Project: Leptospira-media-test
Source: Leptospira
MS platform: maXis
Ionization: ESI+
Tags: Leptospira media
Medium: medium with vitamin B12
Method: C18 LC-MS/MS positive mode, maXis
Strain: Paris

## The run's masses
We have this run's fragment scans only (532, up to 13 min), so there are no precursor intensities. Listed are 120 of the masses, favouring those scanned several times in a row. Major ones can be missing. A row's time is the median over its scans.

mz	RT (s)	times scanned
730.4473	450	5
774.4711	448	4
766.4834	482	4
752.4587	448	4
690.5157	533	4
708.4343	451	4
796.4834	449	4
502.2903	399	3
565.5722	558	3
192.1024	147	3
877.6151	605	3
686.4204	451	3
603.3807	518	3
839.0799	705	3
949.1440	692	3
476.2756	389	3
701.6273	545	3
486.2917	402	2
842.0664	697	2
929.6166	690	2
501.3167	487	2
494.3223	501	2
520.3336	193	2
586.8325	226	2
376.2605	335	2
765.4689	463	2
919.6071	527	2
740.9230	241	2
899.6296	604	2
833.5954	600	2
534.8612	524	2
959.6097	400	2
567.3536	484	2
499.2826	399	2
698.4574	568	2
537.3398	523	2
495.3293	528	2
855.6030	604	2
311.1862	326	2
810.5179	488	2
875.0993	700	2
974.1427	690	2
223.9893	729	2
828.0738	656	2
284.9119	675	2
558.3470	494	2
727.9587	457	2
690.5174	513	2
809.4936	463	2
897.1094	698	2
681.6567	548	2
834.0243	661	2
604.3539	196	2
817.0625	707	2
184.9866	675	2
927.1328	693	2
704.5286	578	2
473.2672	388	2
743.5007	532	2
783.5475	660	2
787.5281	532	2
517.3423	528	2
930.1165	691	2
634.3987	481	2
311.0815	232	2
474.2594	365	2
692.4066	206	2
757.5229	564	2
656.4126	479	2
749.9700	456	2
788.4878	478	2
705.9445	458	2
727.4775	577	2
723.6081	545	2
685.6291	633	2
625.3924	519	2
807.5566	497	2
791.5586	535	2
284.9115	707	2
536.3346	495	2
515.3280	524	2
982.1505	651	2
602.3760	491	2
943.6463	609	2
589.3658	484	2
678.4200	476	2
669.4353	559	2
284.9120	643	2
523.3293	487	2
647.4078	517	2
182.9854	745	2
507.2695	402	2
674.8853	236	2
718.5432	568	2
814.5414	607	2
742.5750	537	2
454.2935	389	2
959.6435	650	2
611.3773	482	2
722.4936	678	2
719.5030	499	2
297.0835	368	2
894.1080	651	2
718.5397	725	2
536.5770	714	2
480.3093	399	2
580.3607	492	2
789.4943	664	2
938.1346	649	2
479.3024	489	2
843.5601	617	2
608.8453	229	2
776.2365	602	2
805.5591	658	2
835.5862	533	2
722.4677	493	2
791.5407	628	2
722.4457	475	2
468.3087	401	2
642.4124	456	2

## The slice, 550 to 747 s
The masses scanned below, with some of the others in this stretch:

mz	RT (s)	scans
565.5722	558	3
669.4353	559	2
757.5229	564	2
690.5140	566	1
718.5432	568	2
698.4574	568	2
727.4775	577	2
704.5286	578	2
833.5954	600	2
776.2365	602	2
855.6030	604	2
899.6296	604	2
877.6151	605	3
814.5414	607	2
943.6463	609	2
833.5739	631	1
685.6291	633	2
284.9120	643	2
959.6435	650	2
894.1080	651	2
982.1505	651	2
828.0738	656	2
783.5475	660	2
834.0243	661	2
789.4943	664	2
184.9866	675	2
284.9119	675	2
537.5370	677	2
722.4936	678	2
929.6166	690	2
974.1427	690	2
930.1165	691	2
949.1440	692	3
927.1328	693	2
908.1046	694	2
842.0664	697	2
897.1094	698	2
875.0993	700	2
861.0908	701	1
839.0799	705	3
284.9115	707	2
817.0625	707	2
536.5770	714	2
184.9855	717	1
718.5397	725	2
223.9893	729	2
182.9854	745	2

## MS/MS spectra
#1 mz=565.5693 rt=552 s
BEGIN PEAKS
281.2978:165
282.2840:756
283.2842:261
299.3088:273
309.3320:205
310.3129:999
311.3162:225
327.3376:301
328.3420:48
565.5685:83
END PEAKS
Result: Best ion formula, uncertain: C36H73N2O2+. This spectrum alone may not be enough to confirm it.

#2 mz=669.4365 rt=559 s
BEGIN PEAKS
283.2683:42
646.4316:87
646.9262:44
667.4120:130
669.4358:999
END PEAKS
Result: Best ion formula, uncertain: C40H61O8+. This scan alone may not settle the call.

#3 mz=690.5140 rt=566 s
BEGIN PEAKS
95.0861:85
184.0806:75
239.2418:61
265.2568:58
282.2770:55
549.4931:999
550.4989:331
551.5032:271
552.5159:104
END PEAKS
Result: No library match. Formula: undetermined. Losses from the precursor: C2H8NO4P to 549.4931. By mass alone: 95.0861 C7H11+.

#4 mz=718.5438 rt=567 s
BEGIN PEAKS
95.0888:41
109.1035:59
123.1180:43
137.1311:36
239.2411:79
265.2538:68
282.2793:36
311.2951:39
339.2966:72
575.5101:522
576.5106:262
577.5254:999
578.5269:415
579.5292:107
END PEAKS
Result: Composition C39H77NO8P+; not identified further.

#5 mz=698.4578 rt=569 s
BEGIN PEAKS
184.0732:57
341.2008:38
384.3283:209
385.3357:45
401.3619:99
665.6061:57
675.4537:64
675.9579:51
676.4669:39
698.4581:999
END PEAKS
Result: Likely siloxane background ion. This scan alone may not settle the call.

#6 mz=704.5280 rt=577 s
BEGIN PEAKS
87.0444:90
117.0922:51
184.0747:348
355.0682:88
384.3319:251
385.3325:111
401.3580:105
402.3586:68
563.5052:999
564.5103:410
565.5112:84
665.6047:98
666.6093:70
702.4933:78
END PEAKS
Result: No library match. Formula: undetermined. Losses from the precursor: C2H8NO4P to 563.5052. By mass alone: 87.0444 C4H7O2+.

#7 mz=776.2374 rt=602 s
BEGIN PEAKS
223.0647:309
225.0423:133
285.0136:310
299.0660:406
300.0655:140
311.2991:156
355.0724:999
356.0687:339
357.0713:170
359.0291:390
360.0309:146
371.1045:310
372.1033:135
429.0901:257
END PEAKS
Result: Likely siloxane background ion.

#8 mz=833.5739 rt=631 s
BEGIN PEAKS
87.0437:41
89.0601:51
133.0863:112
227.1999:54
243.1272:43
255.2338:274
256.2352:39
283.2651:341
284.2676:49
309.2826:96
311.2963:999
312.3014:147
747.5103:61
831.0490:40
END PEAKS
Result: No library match. Formula: undetermined. By mass alone: 89.0601 C4H9O2+.

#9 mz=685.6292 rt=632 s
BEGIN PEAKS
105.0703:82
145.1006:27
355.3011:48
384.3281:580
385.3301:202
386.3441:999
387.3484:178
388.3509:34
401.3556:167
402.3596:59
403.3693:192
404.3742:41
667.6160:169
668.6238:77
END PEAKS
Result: Best ion formula, uncertain: C44H81N2O3+.

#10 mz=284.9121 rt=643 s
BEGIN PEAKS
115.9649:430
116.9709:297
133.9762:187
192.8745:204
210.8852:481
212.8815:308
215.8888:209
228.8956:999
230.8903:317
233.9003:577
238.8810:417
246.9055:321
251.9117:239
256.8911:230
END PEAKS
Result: Likely inorganic or metal-containing ion.

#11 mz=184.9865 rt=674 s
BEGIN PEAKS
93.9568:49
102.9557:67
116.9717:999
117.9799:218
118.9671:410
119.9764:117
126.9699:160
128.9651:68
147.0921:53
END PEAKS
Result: Likely inorganic or metal-containing ion.

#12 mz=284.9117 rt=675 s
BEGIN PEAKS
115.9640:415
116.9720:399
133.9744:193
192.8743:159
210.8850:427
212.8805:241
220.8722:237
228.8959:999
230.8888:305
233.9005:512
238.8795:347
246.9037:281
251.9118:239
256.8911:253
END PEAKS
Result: Likely inorganic or metal-containing ion.

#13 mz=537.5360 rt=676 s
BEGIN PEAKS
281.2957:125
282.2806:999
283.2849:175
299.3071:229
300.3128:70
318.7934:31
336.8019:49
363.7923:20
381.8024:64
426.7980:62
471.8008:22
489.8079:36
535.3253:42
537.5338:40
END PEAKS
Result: [M+H]+ of C34H68N2O2; a weak lead is N-[2-(hexadecanoylamino)ethyl]hexadecanamide, CCCCCCCCCCCCCCCC(=O)NCCNC(=O)CCCCCCCCCCCCCCC or something close to it. Likely class: Fatty Acyls.

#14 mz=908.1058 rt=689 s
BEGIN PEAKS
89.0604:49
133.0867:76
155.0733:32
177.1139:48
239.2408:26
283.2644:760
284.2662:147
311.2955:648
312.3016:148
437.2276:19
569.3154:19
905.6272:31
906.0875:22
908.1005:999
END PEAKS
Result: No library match. Formula: undetermined. By mass alone: 89.0604 C4H9O2+.

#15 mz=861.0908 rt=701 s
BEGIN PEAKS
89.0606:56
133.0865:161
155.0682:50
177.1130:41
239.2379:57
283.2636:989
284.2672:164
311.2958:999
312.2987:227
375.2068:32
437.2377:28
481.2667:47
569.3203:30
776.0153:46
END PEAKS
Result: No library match. Formula: undetermined. By mass alone: 89.0606 C4H9O2+.

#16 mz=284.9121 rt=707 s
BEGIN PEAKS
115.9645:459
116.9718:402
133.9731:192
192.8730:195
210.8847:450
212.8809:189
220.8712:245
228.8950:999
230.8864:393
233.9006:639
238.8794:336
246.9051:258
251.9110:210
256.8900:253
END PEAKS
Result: Likely inorganic or metal-containing ion.

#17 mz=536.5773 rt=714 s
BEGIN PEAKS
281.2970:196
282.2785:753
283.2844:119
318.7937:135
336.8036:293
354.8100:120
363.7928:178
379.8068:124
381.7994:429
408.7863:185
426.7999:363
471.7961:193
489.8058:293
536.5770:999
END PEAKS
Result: Likely inorganic or metal-containing ion.

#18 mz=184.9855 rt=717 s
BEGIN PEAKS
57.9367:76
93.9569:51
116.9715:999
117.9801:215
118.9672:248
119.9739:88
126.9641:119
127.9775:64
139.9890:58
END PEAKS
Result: Likely inorganic or metal-containing ion.

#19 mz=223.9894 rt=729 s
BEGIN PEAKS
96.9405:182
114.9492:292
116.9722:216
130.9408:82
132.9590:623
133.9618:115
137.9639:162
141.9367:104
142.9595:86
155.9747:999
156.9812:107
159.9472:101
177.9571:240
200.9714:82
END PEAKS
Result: Likely inorganic or metal-containing ion.

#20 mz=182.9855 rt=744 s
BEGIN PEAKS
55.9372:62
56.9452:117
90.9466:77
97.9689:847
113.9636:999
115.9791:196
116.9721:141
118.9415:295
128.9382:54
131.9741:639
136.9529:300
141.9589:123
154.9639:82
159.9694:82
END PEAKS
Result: Likely inorganic or metal-containing ion.

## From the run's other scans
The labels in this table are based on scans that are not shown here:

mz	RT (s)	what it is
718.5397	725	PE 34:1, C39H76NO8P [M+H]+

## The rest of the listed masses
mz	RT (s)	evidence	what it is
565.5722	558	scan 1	tentatively C36H73N2O2+
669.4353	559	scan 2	tentatively C40H61O8+
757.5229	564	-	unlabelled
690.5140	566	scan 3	unlabelled
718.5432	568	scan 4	probably C39H77NO8P+
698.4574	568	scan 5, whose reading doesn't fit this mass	unlabelled
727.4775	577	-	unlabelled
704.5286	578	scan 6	unlabelled
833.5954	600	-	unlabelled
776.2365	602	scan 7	probably a siloxane background ion
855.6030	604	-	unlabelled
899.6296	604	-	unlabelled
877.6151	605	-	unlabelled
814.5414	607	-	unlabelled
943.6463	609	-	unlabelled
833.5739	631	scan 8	unlabelled
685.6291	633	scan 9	tentatively C44H81N2O3+
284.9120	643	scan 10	probably an inorganic or metal-containing ion
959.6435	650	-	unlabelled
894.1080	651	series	likely an ethoxylated polymer, in a series with steps of C2H4O
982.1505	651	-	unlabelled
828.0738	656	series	likely an ethoxylated polymer, in a series with steps of C2H4O
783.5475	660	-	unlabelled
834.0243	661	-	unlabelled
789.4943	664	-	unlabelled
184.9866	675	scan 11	probably an inorganic or metal-containing ion
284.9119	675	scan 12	probably an inorganic or metal-containing ion
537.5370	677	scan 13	tentatively N-[2-(hexadecanoylamino)ethyl]hexadecanamide or an isomer, C34H68N2O2 [M+H]+, usually a lab contaminant
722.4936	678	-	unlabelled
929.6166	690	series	likely an ethoxylated polymer, in a series with steps of C2H4O
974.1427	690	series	likely an ethoxylated polymer, in a series with steps of C2H4O
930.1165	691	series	likely an ethoxylated polymer, in a series with steps of C2H4O
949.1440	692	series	likely an ethoxylated polymer, in a series with steps of C2H4O
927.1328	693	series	likely an ethoxylated polymer, in a series with steps of C2H4O
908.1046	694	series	likely an ethoxylated polymer, in a series with steps of C2H4O
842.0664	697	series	likely an ethoxylated polymer, in a series with steps of C2H4O
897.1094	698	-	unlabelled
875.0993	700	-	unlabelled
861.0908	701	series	likely an ethoxylated polymer, in a series with steps of C2H4O
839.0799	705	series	likely an ethoxylated polymer, in a series with steps of C2H4O
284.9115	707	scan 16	probably an inorganic or metal-containing ion
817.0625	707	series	likely an ethoxylated polymer, in a series with steps of C2H4O
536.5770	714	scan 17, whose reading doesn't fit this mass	unlabelled
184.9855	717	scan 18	probably an inorganic or metal-containing ion
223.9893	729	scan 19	probably an inorganic or metal-containing ion
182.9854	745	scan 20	probably an inorganic or metal-containing ion